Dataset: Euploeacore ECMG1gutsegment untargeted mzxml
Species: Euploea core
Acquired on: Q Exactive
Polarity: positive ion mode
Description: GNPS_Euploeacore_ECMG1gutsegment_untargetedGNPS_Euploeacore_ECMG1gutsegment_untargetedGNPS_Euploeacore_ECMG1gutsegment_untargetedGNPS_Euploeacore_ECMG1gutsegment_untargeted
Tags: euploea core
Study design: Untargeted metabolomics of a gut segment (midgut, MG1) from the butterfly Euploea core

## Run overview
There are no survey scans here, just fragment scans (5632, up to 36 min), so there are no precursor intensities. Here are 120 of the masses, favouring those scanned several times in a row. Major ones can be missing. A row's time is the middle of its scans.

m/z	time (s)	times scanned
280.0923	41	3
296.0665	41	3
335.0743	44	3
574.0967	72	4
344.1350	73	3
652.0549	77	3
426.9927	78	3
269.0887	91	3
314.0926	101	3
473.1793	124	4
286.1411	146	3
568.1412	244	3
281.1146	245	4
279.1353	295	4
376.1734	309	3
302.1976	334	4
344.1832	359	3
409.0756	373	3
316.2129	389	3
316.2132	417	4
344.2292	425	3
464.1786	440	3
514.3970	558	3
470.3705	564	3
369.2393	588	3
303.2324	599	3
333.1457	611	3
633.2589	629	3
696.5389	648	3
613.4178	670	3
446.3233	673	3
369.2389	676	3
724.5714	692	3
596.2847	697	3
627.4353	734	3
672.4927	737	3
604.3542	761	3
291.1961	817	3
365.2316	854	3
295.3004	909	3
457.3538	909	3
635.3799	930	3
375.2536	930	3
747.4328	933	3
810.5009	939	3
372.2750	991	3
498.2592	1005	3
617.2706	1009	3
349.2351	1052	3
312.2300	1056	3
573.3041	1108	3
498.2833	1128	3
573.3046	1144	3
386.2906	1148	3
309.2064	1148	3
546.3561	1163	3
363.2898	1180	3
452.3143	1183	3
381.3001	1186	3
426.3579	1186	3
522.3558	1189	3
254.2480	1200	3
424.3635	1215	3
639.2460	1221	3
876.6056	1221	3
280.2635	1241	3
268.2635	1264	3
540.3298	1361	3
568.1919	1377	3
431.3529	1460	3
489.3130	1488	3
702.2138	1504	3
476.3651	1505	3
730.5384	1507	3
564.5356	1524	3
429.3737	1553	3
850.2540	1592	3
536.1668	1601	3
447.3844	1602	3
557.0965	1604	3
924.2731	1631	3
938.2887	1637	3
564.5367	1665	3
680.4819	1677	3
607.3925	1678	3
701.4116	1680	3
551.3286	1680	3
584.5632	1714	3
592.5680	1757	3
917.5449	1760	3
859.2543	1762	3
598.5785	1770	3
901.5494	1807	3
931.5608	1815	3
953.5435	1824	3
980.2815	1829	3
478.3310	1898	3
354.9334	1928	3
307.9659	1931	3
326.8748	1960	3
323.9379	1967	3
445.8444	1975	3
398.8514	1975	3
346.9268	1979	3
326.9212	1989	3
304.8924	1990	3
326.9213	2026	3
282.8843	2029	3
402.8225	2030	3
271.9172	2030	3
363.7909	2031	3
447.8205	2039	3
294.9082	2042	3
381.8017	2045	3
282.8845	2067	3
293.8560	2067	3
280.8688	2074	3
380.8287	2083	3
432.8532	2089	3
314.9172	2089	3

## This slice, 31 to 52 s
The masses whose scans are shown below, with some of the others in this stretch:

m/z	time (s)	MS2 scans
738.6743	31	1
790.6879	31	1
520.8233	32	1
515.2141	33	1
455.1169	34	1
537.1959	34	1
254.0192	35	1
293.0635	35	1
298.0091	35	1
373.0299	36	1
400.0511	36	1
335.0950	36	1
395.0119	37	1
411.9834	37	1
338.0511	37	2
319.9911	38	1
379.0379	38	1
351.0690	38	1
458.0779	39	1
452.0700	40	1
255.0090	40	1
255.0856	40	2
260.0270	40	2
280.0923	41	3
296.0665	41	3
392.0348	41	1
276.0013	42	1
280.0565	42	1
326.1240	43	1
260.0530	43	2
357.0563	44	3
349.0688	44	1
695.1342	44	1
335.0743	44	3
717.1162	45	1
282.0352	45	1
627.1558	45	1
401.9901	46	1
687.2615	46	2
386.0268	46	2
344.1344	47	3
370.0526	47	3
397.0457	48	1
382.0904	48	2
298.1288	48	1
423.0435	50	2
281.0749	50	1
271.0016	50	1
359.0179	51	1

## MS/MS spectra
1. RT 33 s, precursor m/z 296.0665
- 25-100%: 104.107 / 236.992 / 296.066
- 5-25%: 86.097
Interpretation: C8H20NO6P, seen as [M+K]+; assigned to Glycero-3-phosphocholine, C[N+](C)(C)CCOP(=O)([O-])OCC(O)CO. Estimated probability 0.95. Class: Glycerophospholipids.
Chance of each structure for C8H20NO6P [M+K]+: 0.95 Glycero-3-phosphocholine, C[N+](C)(C)CCOP(=O)([O-])OCC(O)CO; 0.05 other
Peak formulas, by exact mass: 86.097 = C5H12N+; 104.107 = C5H14NO+ choline; 236.992 = C5H11KO6P+ (piece *CCOP(=O)([O-])OCC(O)CO); 296.066 = precursor

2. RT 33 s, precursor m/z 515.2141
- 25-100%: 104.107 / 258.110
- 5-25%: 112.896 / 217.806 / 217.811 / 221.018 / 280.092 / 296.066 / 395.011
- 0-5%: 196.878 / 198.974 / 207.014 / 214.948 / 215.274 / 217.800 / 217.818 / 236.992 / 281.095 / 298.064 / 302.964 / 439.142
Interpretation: Likely Glycero-3-phosphocholine, C[N+](C)(C)CCOP(=O)([O-])OCC(O)CO (C8H20NO6P, [2M+H]+). Another ion of the same compound would help confirm this. Estimated probability 0.76.
Peak formulas, by exact mass: 104.107 = C5H14NO+ choline; 221.018 = C2H10N2O8P+; 258.110 = C8H21NO6P+; 296.066 = C6H20NO8P2+

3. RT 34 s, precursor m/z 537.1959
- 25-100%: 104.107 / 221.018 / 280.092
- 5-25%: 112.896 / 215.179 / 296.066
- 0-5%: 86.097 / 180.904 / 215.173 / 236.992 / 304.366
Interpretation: Appears at about the same time as scan 2, and the two masses fit one molecule, C8H20NO6P, as [2M+H]+ there and [2M+Na]+ here. The ion is then C16H40N2NaO12P2+.
Peak formulas, by exact mass: 104.107 = C5H14NO+; 215.179 = C16H23+; 280.092 = C8H20NNaO6P+; 296.066 = C6H20NO8P2+

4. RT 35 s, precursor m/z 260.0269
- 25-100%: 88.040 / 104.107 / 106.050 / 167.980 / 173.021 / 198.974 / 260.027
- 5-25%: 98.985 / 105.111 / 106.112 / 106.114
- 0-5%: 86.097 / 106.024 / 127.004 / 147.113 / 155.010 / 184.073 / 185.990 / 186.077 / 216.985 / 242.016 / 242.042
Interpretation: By mass alone: 106.050 C3H8NO3+. No formula scored well. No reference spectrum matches.

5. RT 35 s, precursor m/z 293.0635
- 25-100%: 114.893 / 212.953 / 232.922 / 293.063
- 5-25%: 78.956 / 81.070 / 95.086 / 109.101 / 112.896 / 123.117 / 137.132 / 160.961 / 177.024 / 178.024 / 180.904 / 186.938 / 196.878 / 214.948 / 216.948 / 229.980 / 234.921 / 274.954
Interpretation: Likely inorganic or metal-containing ion. Estimated probability 0.65.

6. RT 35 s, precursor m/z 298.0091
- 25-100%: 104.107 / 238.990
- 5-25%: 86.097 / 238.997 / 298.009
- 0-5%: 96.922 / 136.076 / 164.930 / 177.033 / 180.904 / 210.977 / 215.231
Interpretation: By mass alone: 86.097 C5H12N+. No formula scored well. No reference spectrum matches.

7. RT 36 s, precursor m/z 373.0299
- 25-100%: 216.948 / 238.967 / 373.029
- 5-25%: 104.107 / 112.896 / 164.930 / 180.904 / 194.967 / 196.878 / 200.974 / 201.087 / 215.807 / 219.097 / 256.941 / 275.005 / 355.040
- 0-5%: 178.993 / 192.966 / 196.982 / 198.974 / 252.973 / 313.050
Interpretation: Composition C9H19KO11P+; not identified further. Another ion of the same compound would help confirm this. Much of the strong signal is not assigned to this ion.

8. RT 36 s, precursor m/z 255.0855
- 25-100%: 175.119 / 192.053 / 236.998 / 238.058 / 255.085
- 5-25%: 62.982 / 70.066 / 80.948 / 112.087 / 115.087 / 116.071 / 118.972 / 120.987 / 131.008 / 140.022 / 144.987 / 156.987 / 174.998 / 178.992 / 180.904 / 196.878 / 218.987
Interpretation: Tentatively Phospho-arginine, N=C(NCCCC(N)C(=O)O)NP(=O)(O)O (C6H15N4O5P, [M+H]+). Estimated probability 0.66.
Chance of each structure for C6H15N4O5P [M+H]+: 0.66 Phospho-arginine, N=C(NCCCC(N)C(=O)O)NP(=O)(O)O; 0.34 other
Peak formulas, by exact mass: 70.066 = C4H8N+; 112.087 = C5H10N3+; 115.087 = C5H11N2O+; 116.071 = C5H10NO2+; 175.119 = C6H15N4O2+; 192.053 = C5H11N3O3P+; 238.058 = C6H13N3O5P+; 255.085 = precursor

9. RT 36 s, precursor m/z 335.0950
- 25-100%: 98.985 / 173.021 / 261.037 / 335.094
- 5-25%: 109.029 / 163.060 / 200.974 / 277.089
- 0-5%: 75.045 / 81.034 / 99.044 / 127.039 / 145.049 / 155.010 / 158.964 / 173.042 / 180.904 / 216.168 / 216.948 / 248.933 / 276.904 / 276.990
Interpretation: By mass alone: 127.039 C6H7O3+, 109.029 C6H5O2+, 81.034 C5H5O+. Formula candidates: C11H20NaO10+, score 0.46. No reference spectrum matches.

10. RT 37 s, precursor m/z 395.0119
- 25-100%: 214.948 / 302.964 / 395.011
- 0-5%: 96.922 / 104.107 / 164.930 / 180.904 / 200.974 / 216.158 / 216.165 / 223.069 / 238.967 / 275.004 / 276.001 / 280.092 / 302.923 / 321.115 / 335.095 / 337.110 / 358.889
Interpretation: Composition C9H18KNaO11P+; not identified further. Another ion of the same compound would help confirm this.

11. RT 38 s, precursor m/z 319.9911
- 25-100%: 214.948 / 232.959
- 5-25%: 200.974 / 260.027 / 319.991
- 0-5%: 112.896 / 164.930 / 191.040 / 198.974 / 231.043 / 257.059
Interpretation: Formula candidates: C12H12Cl2NO3S+, score 0.11. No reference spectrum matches.

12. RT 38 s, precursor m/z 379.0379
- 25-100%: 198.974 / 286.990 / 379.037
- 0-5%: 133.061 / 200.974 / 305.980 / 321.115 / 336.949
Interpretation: Losses from the precursor: C6H12O6 to 198.974. Formula candidates: C11H15N4O7S2+, score 0.59. If right, neutral C11H14N4O7S2, [M+H]+. Under C11H15N4O7S2+: assigned product ions: 286.990 C8H7N4O4S2+, 133.061 C4H9N2O3+. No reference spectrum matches.

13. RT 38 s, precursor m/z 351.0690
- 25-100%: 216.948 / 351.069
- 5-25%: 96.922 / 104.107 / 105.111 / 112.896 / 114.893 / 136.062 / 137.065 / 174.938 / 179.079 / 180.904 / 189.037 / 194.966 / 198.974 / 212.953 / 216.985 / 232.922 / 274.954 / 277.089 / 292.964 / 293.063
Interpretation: Likely inorganic or metal-containing ion. Estimated probability 0.65.

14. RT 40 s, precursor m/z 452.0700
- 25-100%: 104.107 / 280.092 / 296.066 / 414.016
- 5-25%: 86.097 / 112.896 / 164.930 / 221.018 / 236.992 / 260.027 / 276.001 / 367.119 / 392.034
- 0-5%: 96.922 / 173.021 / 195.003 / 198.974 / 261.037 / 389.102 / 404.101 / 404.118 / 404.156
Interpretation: By mass alone: 104.107 C5H14NO+, 86.097 C5H12N+. No formula scored well. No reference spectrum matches.

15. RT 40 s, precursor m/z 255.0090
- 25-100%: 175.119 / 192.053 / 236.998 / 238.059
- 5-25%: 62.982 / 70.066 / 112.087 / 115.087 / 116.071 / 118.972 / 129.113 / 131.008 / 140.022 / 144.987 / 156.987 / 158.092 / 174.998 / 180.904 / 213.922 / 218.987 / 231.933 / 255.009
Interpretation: Losses from the precursor: H2O to 236.998, 2 H2O to 218.987. No formula scored well. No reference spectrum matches.

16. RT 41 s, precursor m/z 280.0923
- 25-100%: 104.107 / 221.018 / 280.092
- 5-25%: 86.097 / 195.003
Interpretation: Comes out with scan 1, and the two masses fit one molecule, C8H20NO6P, as [M+K]+ there and [M+Na]+ here. C8H20NO6P, seen as [M+Na]+; assigned to Glycero-3-phosphocholine, C[N+](C)(C)CCOP(=O)([O-])OCC(O)CO. Estimated probability 0.98. Class: Glycerophospholipids.
Chance of each structure for C8H20NO6P [M+Na]+: 0.98 Glycero-3-phosphocholine, C[N+](C)(C)CCOP(=O)([O-])OCC(O)CO; 0.02 other
Peak formulas, by exact mass: 86.097 = C5H12N+; 104.107 = C5H14NO+ choline; 195.003 = C3H9NaO6P+; 221.018 = C5H11NaO6P+ (piece *CCOP(=O)([O-])OCC(O)CO); 280.092 = precursor

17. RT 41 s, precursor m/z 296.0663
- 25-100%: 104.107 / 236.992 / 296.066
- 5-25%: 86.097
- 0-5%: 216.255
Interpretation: C8H20NO6P, seen as [M+K]+; assigned to Glycero-3-phosphocholine, C[N+](C)(C)CCOP(=O)([O-])OCC(O)CO. Estimated probability 0.95. Class: Glycerophospholipids.
Chance of each structure for C8H20NO6P [M+K]+: 0.95 Glycero-3-phosphocholine, C[N+](C)(C)CCOP(=O)([O-])OCC(O)CO; 0.05 other
Peak formulas, by exact mass: 86.097 = C5H12N+; 104.107 = C5H14NO+ choline; 236.992 = C5H11KO6P+ (piece *CCOP(=O)([O-])OCC(O)CO); 296.066 = precursor

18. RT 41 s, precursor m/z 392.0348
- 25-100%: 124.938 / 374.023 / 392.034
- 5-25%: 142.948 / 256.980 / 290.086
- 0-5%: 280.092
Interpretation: Losses from the precursor: H2O to 374.023. No formula scored well. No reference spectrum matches.

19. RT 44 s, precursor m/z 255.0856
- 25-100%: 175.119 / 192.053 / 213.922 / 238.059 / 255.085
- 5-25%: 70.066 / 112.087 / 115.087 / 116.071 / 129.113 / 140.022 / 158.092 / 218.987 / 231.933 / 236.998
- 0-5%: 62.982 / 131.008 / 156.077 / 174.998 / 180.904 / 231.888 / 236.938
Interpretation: Tentatively Phospho-arginine, N=C(NCCCC(N)C(=O)O)NP(=O)(O)O (C6H15N4O5P, [M+H]+). Estimated probability 0.66. Class: Carboxylic acids and derivatives.
Chance of each structure for C6H15N4O5P [M+H]+: 0.66 Phospho-arginine, N=C(NCCCC(N)C(=O)O)NP(=O)(O)O; 0.34 other
Peak formulas, by exact mass: 70.066 = C4H8N+; 112.087 = C5H10N3+; 115.087 = C5H11N2O+; 116.071 = C5H10NO2+; 129.113 = C5H13N4+; 158.092 = C6H12N3O2+; 175.119 = C6H15N4O2+; 192.053 = C5H11N3O3P+; 238.059 = C6H13N3O5P+; 255.085 = precursor

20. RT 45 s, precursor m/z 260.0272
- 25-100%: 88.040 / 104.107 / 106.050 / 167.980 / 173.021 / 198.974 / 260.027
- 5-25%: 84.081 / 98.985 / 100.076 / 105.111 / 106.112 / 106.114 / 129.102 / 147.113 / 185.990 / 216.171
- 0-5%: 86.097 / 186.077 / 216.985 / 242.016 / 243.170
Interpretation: By mass alone: 106.050 C3H8NO3+. No formula scored well. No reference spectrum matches.

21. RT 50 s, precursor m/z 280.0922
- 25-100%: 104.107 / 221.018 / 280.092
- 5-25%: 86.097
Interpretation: This mass peaks at the same time as that of scan 1, and the two masses fit one molecule, C8H20NO6P, as [M+K]+ there and [M+Na]+ here. C8H20NO6P, seen as [M+Na]+; assigned to Glycero-3-phosphocholine, C[N+](C)(C)CCOP(=O)([O-])OCC(O)CO. Estimated probability 0.98.
Chance of each structure for C8H20NO6P [M+Na]+: 0.98 Glycero-3-phosphocholine, C[N+](C)(C)CCOP(=O)([O-])OCC(O)CO; 0.02 other
Peak formulas, by exact mass: 86.097 = C5H12N+; 104.107 = C5H14NO+ choline; 221.018 = C5H11NaO6P+ (piece *CCOP(=O)([O-])OCC(O)CO); 280.092 = precursor

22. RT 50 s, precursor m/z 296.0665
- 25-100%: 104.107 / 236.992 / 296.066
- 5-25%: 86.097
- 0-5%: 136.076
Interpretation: C8H20NO6P, seen as [M+K]+; assigned to Glycero-3-phosphocholine, C[N+](C)(C)CCOP(=O)([O-])OCC(O)CO. Estimated probability 0.95. Class: Glycerophospholipids.
Chance of each structure for C8H20NO6P [M+K]+: 0.95 Glycero-3-phosphocholine, C[N+](C)(C)CCOP(=O)([O-])OCC(O)CO; 0.05 other
Peak formulas, by exact mass: 86.097 = C5H12N+; 104.107 = C5H14NO+ choline; 236.992 = C5H11KO6P+ (piece *CCOP(=O)([O-])OCC(O)CO); 296.066 = precursor

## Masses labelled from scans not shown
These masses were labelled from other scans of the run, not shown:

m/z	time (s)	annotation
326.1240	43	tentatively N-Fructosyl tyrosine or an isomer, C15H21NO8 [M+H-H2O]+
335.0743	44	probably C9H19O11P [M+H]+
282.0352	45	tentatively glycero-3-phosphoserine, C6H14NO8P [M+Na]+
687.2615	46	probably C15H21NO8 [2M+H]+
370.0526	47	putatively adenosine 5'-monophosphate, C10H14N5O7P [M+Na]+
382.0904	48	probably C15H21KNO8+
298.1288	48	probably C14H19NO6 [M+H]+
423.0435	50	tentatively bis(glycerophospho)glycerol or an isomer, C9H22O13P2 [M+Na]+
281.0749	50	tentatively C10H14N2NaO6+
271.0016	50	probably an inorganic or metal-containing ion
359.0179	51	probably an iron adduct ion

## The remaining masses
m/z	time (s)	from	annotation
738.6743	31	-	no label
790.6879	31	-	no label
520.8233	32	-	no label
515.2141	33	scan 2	likely Glycero-3-phosphocholine, C8H20NO6P [2M+H]+
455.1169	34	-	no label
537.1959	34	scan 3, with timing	probably [2M+Na]+ of the molecule that gives 515.2141 (likely Glycero-3-phosphocholine)
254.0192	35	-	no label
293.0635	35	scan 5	probably an inorganic or metal-containing ion
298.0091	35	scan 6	no label
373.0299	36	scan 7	probably C9H19KO11P+ (the spectrum may be mixed)
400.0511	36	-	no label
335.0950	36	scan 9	no label
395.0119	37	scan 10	probably C9H18KNaO11P+
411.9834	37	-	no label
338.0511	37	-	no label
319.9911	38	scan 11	no label
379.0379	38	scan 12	no label
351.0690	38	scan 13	probably an inorganic or metal-containing ion
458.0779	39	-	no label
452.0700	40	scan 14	no label
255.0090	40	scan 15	no label
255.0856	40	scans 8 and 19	tentatively Phospho-arginine, C6H15N4O5P [M+H]+
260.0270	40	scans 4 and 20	no label
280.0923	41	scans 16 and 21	Glycero-3-phosphocholine, C8H20NO6P [M+Na]+
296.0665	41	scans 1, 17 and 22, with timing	probably [M+K]+ of the molecule that gives 280.0923 (Glycero-3-phosphocholine)
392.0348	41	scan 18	no label
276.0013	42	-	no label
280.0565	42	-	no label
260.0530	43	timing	probably [M+H]+ of the molecule that gives 282.0352 (tentatively glycero-3-phosphoserine)
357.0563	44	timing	probably [M+Na]+ of the molecule that gives 335.0743 (C9H19O11P)
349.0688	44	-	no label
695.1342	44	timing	probably [2M+H]+ of the molecule that gives 370.0526 (putatively adenosine 5'-monophosphate)
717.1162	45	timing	probably [2M+Na]+ of the molecule that gives 370.0526 (putatively adenosine 5'-monophosphate)
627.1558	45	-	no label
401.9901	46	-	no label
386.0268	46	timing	probably [M+K]+ of the molecule that gives 370.0526 (putatively adenosine 5'-monophosphate)
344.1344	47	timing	probably [M+H]+ of the molecule that gives 326.1240 (tentatively N-Fructosyl tyrosine or an isomer)
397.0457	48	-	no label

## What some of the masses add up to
- At 33 s, 2 masses probably come from one molecule, likely Glycero-3-phosphocholine (C8H20NO6P): 515.2141 [2M+H]+ and 537.1959 [2M+Na]+.
- At 41 s, 2 masses probably come from one molecule, Glycero-3-phosphocholine (C8H20NO6P): 280.0923 [M+Na]+ and 296.0665 [M+K]+.
- At 43 s, 2 masses probably come from one molecule, tentatively N-Fructosyl tyrosine or an isomer (C15H21NO8): 326.1240 [M+H-H2O]+ and 344.1344 [M+H]+.
- At 44 s, 2 masses probably come from one molecule, C9H19O11P: 335.0743 [M+H]+ and 357.0563 [M+Na]+.
- At 45 s, 2 masses probably come from one molecule, tentatively glycero-3-phosphoserine (C6H14NO8P): 282.0352 [M+Na]+ and 260.0530 [M+H]+.
- At 47 s, 4 masses probably come from one molecule, putatively adenosine 5'-monophosphate (C10H14N5O7P): 370.0526 [M+Na]+, 386.0268 [M+K]+, 695.1342 [2M+H]+ and 717.1162 [2M+Na]+.